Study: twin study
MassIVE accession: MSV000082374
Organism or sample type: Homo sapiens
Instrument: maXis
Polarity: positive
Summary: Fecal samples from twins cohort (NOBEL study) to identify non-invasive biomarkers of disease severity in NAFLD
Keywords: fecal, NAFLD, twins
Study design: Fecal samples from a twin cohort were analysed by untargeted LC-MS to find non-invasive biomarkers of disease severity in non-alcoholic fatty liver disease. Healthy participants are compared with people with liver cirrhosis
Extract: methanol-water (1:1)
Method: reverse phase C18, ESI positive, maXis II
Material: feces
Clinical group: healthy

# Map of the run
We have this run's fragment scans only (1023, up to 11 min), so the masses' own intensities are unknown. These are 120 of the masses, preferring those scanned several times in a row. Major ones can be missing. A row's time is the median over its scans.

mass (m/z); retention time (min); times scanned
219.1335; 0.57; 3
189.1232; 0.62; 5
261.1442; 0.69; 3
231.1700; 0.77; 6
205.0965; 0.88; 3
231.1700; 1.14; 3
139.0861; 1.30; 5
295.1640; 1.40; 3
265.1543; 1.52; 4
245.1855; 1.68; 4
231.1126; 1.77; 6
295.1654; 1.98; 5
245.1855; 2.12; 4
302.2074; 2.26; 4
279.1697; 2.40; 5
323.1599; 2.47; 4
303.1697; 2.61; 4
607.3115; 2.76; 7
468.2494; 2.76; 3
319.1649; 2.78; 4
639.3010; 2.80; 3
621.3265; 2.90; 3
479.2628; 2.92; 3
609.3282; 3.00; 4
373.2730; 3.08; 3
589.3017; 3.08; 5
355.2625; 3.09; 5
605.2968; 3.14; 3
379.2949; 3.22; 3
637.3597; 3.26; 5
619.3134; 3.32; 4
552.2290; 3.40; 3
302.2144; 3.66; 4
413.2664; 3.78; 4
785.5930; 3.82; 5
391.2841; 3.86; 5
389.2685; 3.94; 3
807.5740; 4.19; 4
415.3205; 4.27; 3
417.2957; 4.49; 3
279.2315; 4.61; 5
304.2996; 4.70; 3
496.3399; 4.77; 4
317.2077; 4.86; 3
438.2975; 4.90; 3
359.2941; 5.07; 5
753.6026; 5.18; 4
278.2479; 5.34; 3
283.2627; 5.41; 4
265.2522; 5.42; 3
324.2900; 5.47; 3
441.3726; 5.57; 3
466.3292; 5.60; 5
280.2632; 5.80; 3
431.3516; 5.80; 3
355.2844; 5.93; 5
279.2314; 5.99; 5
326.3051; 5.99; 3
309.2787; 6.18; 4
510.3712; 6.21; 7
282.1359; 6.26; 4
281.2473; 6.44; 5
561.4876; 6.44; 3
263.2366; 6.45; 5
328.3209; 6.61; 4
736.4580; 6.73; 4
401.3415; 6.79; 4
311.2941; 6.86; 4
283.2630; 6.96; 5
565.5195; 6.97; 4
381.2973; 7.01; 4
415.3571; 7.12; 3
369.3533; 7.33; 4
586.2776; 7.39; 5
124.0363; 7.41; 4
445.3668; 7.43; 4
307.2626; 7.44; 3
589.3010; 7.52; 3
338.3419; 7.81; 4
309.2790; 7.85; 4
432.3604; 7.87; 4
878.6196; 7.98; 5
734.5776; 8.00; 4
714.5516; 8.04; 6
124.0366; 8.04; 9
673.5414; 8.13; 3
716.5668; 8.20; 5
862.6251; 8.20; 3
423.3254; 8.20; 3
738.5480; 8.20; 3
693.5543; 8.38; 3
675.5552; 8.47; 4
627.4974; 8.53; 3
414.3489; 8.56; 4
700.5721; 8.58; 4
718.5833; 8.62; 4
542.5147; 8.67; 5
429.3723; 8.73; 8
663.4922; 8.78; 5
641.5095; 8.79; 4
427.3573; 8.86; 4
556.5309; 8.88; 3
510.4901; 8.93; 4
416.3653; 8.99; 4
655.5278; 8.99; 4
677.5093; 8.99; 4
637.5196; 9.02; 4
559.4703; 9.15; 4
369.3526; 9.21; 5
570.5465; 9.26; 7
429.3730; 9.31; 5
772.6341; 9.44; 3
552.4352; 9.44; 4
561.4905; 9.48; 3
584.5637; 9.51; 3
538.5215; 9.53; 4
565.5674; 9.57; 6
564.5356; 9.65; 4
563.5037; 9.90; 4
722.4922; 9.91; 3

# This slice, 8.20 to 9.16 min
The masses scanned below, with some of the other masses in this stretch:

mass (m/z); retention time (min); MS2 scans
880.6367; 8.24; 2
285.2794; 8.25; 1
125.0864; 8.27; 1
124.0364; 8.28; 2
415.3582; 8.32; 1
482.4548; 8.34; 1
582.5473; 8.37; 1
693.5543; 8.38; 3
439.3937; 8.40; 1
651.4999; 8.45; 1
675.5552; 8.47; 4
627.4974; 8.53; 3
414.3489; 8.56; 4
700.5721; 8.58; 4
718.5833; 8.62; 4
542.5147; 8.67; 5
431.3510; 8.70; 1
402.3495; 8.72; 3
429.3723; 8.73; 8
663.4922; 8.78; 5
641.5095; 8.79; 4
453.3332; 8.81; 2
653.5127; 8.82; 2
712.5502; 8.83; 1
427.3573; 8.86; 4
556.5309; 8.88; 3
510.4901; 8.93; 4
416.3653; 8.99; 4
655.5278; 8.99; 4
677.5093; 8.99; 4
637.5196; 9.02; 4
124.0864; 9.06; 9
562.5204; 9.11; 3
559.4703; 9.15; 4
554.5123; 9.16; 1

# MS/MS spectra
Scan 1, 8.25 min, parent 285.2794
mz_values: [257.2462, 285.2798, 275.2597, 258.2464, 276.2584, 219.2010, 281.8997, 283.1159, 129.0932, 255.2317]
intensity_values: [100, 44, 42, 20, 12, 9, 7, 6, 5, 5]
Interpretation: Likely ethyl hexadecanoate, CCCCCCCCCCCCCCCC(=O)OCC or a close isomer (C18H36O2, [M+H]+). A better scan would help confirm this. Confidence 0.76.
Possible structures for C18H36O2 [M+H]+ (probability):
- ethyl hexadecanoate, CCCCCCCCCCCCCCCC(=O)OCC: 45%
- stearic acid, CCCCCCCCCCCCCCCCCC(=O)O: 7%
- something else: 48%
Assigned peaks:
- 285.2798: C18H37O2+ (precursor)
- 257.2462: C16H33O2+ loss of C2H4
- 255.2317: C16H31O2+ loss of C2H6

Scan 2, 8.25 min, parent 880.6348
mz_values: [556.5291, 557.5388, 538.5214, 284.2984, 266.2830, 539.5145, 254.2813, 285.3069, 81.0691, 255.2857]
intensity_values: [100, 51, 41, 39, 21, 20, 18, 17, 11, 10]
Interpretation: Ion formula probably C46H90NO14+. Another ion of the same compound would help confirm this. Confidence 0.63.
Assigned peaks:
- 556.5291: C34H70NO4+
- 538.5214: C34H68NO3+
- 266.2830: C18H36N+
- 81.0691: C6H9+

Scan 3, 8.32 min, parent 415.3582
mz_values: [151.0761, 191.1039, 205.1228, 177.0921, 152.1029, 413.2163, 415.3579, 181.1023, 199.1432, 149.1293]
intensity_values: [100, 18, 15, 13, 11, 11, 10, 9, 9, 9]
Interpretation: Ion formula probably C28H47O2+. A better scan would help confirm this. Confidence 0.72.
Possible structures for C28H46O2 [M+H]+ (probability):
- CC(=CCCC1(C)CCc2cc(O)c(C)c(C)c2O1)CCCC(C)CCCC(C)C: 8%
- CC(=CCCC(C)CCCC1(C)CCc2cc(O)c(C)c(C)c2O1)CCCC(C)C: 7%
- CC(C)=CCCC(C)CCCC(C)CCCC1(C)CCc2cc(O)c(C)c(C)c2O1: 7%
- dehydro-gamma-tocopherol, Cc1c(O)cc2c(c1C)OC(C)(CCCC(C)CCCC(C)CCCC(C)C)C=C2: 7%
- CC(=CCCC(C)CCCC1(C)CCc2c(C)c(O)cc(C)c2O1)CCCC(C)C: 6%
- something else: 65%
Assigned peaks:
- 415.3579: C28H47O2+ (precursor)
- 205.1228: C13H17O2+
- 151.0761: C9H11O2+

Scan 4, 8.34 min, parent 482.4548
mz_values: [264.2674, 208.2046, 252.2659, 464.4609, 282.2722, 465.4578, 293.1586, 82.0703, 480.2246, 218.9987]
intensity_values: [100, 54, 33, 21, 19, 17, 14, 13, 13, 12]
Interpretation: Ion formula probably C30H60NO3+. A better scan would help confirm this. Some main peaks are unassigned, so the spectrum may be mixed.

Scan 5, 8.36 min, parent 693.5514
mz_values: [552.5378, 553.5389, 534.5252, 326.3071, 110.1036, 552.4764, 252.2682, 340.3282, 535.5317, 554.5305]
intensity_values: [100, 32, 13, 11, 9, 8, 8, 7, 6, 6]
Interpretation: Ion formula probably C37H78N2O7P+. Confidence 0.53.
Assigned peaks:
- 552.4764: C30H67NO5P+ loss of C7H11NO2
- 534.5252: C35H68NO2+
- 252.2682: C17H34N+

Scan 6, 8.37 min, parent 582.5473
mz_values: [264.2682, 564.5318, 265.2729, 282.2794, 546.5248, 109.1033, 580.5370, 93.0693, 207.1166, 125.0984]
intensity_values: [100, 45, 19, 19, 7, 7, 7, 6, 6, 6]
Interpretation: A weak lead: Cer 36:1;O3, C36H71NO4, [M+H]+. Confidence 0.64.
Assigned peaks:
- 564.5318: C36H70NO3+ loss of H2O
- 546.5248: C36H68NO2+ loss of 2 H2O
- 282.2794: C18H36NO+
- 264.2682: C18H34N+
- 93.0693: C7H9+

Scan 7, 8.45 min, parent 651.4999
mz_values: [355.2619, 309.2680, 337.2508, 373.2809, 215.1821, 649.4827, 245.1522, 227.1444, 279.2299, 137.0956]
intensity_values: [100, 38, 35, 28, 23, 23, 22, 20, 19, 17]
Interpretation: No formula scored well. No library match.

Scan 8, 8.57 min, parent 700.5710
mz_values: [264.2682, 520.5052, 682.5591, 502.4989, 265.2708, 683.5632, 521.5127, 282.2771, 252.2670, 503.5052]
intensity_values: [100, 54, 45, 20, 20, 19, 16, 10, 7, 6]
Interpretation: hexosylceramide; HexCer 18:1;O2/16:0; C40H77NO8; [M+H]+. Double-bond positions are not determined.
Assigned peaks:
- 682.5591: C40H76NO7+ loss of H2O
- 520.5052: C34H66NO2+ loss of C6H12O6
- 502.4989: C34H64NO+ loss of C6H14O7
- 282.2771: C18H36NO+
- 264.2682: C18H34N+
- 252.2670: C17H34N+

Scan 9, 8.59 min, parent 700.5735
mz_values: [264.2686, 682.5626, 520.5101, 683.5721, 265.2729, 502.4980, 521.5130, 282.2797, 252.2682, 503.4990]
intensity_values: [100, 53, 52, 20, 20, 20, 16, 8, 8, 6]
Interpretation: The fragments point to hexosylceramide: HexCer 18:1;O2/16:0, C40H77NO8, [M+H]+. Double-bond positions are not determined.
Assigned peaks:
- 682.5626: C40H76NO7+ loss of H2O
- 520.5101: C34H66NO2+ loss of C6H12O6
- 502.4980: C34H64NO+ loss of C6H14O7
- 282.2797: C18H36NO+
- 264.2686: C18H34N+
- 252.2682: C17H34N+

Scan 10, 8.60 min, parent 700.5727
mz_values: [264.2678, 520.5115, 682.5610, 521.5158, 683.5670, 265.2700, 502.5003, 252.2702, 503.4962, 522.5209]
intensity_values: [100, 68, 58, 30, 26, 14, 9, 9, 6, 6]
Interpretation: hexosylceramide; HexCer 18:1;O2/16:0; C40H77NO8; [M+H]+.
Assigned peaks:
- 682.5610: C40H76NO7+ loss of H2O
- 502.5003: C34H64NO+ loss of C6H14O7
- 264.2678: C18H34N+

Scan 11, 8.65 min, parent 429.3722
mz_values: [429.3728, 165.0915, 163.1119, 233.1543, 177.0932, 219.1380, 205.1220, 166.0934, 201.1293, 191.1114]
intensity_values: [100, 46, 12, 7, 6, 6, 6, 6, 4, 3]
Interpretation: Ion formula C29H49O2+; adduct and structure open. Confidence 0.99.
Assigned peaks:
- 429.3728: C29H49O2+ (precursor)
- 233.1543: C15H21O2+ loss of C14H28
- 219.1380: C14H19O2+
- 205.1220: C13H17O2+
- 165.0915: C10H13O2+
- 163.1119: C11H15O+

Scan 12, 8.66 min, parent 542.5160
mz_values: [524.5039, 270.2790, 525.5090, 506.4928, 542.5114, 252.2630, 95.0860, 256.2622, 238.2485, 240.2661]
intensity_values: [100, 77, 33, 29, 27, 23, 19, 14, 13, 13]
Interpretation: Ion C33H68NO4+, likely [M+H]+ of C33H67NO4; structure open. Confidence 0.94.
Assigned peaks:
- 542.5114: C33H68NO4+ (precursor)
- 524.5039: C33H66NO3+ loss of H2O
- 506.4928: C33H64NO2+ loss of 2 H2O
- 270.2790: C17H36NO+
- 256.2622: C16H34NO+
- 95.0860: C7H11+

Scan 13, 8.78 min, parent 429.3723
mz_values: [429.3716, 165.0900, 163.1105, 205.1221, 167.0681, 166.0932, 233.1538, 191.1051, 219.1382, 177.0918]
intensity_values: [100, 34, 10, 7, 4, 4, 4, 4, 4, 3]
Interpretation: Ion formula C29H49O2+; adduct and structure open. Confidence 0.99.
Assigned peaks:
- 429.3716: C29H49O2+ (precursor)
- 233.1538: C15H21O2+ loss of C14H28
- 219.1382: C14H19O2+
- 205.1221: C13H17O2+
- 165.0900: C10H13O2+
- 163.1105: C11H15O+

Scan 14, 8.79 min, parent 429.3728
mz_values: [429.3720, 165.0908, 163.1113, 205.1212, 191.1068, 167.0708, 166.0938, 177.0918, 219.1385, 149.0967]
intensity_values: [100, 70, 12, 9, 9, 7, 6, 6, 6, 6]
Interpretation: Ion formula C29H49O2+; adduct and structure open. Confidence 0.99. Likely class: Prenol lipids.
Assigned peaks:
- 429.3720: C29H49O2+ (precursor)
- 219.1385: C14H19O2+
- 205.1212: C13H17O2+
- 191.1068: C12H15O2+
- 165.0908: C10H13O2+
- 163.1113: C11H15O+
- 149.0967: C10H13O+

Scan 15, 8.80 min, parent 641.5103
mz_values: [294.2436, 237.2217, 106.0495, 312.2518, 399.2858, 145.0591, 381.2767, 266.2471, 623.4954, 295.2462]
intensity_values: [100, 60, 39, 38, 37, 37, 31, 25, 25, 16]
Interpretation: Ion formula C36H69N2O7+; adduct and structure open. Confidence 1.00.
Assigned peaks:
- 623.4954: C36H67N2O6+ loss of H2O
- 399.2858: C21H39N2O5+
- 312.2518: C18H34NO3+
- 294.2436: C18H32NO2+
- 266.2471: C17H32NO+
- 237.2217: C16H29O+
- 106.0495: C3H8NO3+

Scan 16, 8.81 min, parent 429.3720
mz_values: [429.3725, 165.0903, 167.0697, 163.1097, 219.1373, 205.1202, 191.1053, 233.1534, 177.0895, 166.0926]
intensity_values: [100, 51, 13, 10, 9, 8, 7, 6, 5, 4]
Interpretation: Ion formula C29H49O2+; adduct and structure open. Confidence 0.99.
Assigned peaks:
- 429.3725: C29H49O2+ (precursor)
- 233.1534: C15H21O2+ loss of C14H28
- 219.1373: C14H19O2+
- 191.1053: C12H15O2+
- 165.0903: C10H13O2+

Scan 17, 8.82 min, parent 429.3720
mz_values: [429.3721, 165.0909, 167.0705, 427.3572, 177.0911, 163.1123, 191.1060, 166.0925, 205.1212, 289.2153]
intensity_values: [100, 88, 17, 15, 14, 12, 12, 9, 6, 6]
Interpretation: Ion formula C29H49O2+; adduct and structure open. Confidence 0.99.
Assigned peaks:
- 429.3721: C29H49O2+ (precursor)
- 289.2153: C19H29O2+ loss of C10H20
- 205.1212: C13H17O2+
- 191.1060: C12H15O2+
- 177.0911: C11H13O2+
- 165.0909: C10H13O2+
- 163.1123: C11H15O+

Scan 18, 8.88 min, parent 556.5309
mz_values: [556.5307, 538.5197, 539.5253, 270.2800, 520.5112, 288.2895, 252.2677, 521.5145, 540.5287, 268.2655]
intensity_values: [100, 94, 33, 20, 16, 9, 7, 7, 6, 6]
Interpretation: Ion C34H70NO4+, likely [M+H]+ of C34H69NO4; structure open. Confidence 0.98.
Assigned peaks:
- 556.5307: C34H70NO4+ (precursor)
- 538.5197: C34H68NO3+ loss of H2O
- 288.2895: C17H38NO2+
- 270.2800: C17H36NO+
- 252.2677: C17H34N+

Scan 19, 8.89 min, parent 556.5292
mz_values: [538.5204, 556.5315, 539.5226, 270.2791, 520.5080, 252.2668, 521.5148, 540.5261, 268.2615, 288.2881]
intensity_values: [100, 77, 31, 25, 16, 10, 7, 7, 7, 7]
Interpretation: Ion C34H70NO4+, likely [M+H]+ of C34H69NO4; structure open. Confidence 0.99. Likely class: Sphingolipids.
Assigned peaks:
- 556.5315: C34H70NO4+ (precursor)
- 538.5204: C34H68NO3+ loss of H2O
- 520.5080: C34H66NO2+ loss of 2 H2O
- 288.2881: C17H38NO2+
- 270.2791: C17H36NO+
- 268.2615: C17H34NO+
- 252.2668: C17H34N+

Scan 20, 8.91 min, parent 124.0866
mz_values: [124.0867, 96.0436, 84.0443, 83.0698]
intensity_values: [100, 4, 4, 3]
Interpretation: Ion formula probably C6H10N3+.

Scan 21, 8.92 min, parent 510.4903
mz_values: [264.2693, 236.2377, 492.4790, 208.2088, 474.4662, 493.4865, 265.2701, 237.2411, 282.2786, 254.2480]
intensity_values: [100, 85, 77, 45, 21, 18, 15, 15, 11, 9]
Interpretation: ceramide; Cer 32:1;O2; C32H63NO3; [M+H]+. Only the total of carbons and double bonds is known.
Assigned peaks:
- 492.4790: C32H62NO2+ loss of H2O
- 474.4662: C32H60NO+ loss of 2 H2O
- 282.2786: C18H36NO+
- 264.2693: C18H34N+
- 254.2480: C16H32NO+
- 236.2377: C16H30N+

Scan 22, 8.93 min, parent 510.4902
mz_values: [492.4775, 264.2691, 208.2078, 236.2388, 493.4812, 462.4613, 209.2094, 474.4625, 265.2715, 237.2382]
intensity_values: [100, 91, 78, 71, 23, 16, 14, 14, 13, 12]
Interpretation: Ion formula C32H64NO3+; adduct and structure open. A better scan would help confirm this.

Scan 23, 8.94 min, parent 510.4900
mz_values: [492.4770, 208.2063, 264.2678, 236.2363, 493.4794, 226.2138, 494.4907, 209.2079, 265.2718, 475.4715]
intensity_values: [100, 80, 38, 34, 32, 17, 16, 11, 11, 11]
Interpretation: Ion C32H64NO3+, likely [M+H]+ of C32H63NO3; structure open. Confidence 0.98.
Assigned peaks:
- 492.4770: C32H62NO2+ loss of H2O
- 264.2678: C18H34N+
- 236.2363: C16H30N+
- 208.2063: C14H26N+

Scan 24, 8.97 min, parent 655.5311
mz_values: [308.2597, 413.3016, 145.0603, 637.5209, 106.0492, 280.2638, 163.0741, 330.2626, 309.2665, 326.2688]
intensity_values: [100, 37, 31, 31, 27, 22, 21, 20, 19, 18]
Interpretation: Ion formula probably C42H71O5+. A better scan would help confirm this. Some main peaks are unassigned, so the spectrum may be mixed.

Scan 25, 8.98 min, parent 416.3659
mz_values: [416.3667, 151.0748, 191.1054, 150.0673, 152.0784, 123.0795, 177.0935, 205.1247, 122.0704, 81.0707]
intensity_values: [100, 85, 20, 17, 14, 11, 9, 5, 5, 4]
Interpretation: By mass alone: 122.0704 C6H8N3+. Formula candidates: C24H51NO2P+, score 0.09. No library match.

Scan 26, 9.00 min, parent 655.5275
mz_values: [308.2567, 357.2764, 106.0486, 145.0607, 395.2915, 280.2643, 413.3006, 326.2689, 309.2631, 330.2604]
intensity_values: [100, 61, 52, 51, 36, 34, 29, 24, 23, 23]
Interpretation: Ion C37H71N2O7+, likely [M+H]+ of C37H70N2O7; structure open. Confidence 0.96.
Possible structures for C37H70N2O7 [M+H]+ (probability):
- CC(C)CCCCCCCCCCCC(=O)OC(CCCCCCCCCCCC(C)C)CC(=O)NCC(=O)NC(CO)C(=O)O: 47%
- NAGlySer 15:0/17:0, CCCCCCCCCCCCCCC(=O)OC(CCCCCCCC)CCCCCCCC(=O)NCC(=O)NC(CO)C(=O)O: 11%
- something else: 42%
Assigned peaks:
- 413.3006: C22H41N2O5+
- 395.2915: C22H39N2O4+
- 357.2764: C24H37O2+
- 326.2689: C19H36NO3+
- 308.2567: C19H34NO2+
- 280.2643: C18H34NO+
- 145.0607: C5H9N2O3+

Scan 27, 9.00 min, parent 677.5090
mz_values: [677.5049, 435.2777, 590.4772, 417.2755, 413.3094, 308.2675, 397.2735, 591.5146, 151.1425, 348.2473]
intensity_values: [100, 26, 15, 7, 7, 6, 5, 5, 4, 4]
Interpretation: Elutes with scan 26, and together they fit one molecule, C37H70N2O7, as [M+H]+ there and [M+Na]+ here. The ion is then C37H70N2NaO7+.

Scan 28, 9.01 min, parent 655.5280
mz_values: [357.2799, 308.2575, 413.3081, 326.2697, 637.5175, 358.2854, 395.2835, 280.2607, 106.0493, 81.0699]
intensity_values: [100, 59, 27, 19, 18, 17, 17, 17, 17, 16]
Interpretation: Ion C37H71N2O7+, likely [M+H]+ of C37H70N2O7; structure open. A better scan would help confirm this. Confidence 0.91.
Possible structures for C37H70N2O7 [M+H]+ (probability):
- CC(C)CCCCCCCCCCCC(=O)OC(CCCCCCCCCCCC(C)C)CC(=O)NCC(=O)NC(CO)C(=O)O: 41%
- NAGlySer 15:0/17:0, CCCCCCCCCCCCCCC(=O)OC(CCCCCCCC)CCCCCCCC(=O)NCC(=O)NC(CO)C(=O)O: 18%
- something else: 41%
Assigned peaks:
- 637.5175: C37H69N2O6+ loss of H2O
- 357.2799: C24H37O2+
- 326.2697: C19H36NO3+
- 308.2575: C19H34NO2+
- 106.0493: C3H8NO3+
- 81.0699: C6H9+

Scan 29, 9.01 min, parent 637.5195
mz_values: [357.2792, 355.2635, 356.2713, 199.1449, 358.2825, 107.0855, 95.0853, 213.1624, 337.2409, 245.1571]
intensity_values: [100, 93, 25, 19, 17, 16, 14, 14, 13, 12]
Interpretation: Ion formula probably C42H69O4+. Confidence 0.78.
Assigned peaks:
- 357.2792: C24H37O2+
- 356.2713: C24H36O2+•
- 355.2635: C24H35O2+
- 213.1624: C16H21+
- 107.0855: C8H11+
- 95.0853: C7H11+

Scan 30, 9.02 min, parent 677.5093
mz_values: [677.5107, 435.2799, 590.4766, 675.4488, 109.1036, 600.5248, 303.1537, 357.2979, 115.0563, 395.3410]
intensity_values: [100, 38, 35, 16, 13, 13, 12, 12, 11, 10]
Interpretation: Comes out with scan 26, and together they fit one molecule, C37H70N2O7, as [M+H]+ there and [M+Na]+ here. The ion is then C37H70N2NaO7+.
Possible structures for C37H70N2O7 [M+Na]+ (probability):
- CC(C)CCCCCCCCCCCC(=O)OC(CCCCCCCCCCCC(C)C)CC(=O)NCC(=O)NC(CO)C(=O)O: 39%
- NAGlySer 15:0/17:0, CCCCCCCCCCCCCCC(=O)OC(CCCCCCCC)CCCCCCCC(=O)NCC(=O)NC(CO)C(=O)O: 6%
- CCCC(C)CCCCCCCCCC(CC(=O)NCC(=O)NC(CO)C(=O)O)OC(=O)CCCCCCCCCCCC(C)C: 4%
- something else: 51%
Assigned peaks:
- 677.5107: C37H70N2NaO7+ (precursor)
- 435.2799: C22H40N2NaO5+
- 395.3410: C25H44N2Na+
- 357.2979: C21H41O4+

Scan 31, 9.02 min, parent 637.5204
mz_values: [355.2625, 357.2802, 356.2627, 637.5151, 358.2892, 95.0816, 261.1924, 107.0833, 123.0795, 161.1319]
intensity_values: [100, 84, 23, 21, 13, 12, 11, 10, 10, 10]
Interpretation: Ion formula probably C42H69O4+. Confidence 0.53.
Assigned peaks:
- 637.5151: C42H69O4+ (precursor)
- 357.2802: C24H37O2+
- 355.2625: C24H35O2+
- 161.1319: C12H17+
- 123.0795: C8H11O+

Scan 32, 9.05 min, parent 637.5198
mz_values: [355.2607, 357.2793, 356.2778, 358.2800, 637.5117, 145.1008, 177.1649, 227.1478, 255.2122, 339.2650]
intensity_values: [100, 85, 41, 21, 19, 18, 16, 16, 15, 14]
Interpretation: Ion formula probably C42H69O4+. Confidence 0.57.
Assigned peaks:
- 637.5117: C42H69O4+ (precursor)
- 357.2793: C24H37O2+
- 355.2607: C24H35O2+
- 145.1008: C11H13+

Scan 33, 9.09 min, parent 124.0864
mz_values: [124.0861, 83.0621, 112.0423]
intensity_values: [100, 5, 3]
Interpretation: Ion formula C6H10N3+; adduct and structure open. A better scan would help confirm this.

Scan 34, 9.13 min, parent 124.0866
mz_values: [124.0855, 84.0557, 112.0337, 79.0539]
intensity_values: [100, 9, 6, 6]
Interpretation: Ion C6H10N3+, likely [M+H]+ of C6H9N3; structure open.

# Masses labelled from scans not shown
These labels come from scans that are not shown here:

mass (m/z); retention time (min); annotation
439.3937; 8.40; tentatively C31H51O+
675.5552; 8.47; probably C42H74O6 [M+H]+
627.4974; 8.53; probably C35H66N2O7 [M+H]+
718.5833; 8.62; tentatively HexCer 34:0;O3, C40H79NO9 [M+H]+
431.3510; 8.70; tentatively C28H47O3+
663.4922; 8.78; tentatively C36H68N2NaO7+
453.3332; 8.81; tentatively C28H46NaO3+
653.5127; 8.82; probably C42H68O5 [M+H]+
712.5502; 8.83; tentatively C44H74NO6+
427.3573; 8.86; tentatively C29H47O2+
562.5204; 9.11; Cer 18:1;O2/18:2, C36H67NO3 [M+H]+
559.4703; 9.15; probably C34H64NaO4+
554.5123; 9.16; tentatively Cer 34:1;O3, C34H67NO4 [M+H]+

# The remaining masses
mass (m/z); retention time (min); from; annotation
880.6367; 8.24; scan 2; tentatively C46H90NO14+
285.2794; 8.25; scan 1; likely ethyl hexadecanoate or an isomer, C18H36O2 [M+H]+
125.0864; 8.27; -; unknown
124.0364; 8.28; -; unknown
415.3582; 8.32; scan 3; tentatively C28H47O2+
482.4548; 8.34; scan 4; tentatively C30H60NO3+ (the spectrum may be mixed)
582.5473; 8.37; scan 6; tentatively Cer 36:1;O3, C36H71NO4 [M+H]+
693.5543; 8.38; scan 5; tentatively C37H78N2O7P+
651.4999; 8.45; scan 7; unknown
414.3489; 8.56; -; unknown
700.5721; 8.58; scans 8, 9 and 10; HexCer 18:1;O2/16:0, C40H77NO8 [M+H]+
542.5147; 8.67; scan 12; probably C33H67NO4 [M+H]+
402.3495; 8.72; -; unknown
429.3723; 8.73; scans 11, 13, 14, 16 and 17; C29H49O2+
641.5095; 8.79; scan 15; C36H69N2O7+
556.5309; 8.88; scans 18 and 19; probably C34H69NO4 [M+H]+
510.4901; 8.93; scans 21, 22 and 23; Cer 32:1;O2, C32H63NO3 [M+H]+
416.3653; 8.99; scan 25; unknown
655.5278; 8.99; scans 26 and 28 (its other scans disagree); probably C37H70N2O7 [M+H]+
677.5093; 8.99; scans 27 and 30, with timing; probably [M+Na]+ of the molecule that gives 655.5278 (C37H70N2O7)
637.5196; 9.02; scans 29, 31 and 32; tentatively C42H69O4+
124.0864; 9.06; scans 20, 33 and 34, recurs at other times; probably C6H9N3 [M+H]+ (perhaps background, or a peak's tail)

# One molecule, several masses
- At 8.99 min, 2 masses probably come from one molecule, C37H70N2O7: 655.5278 [M+H]+ and 677.5093 [M+Na]+.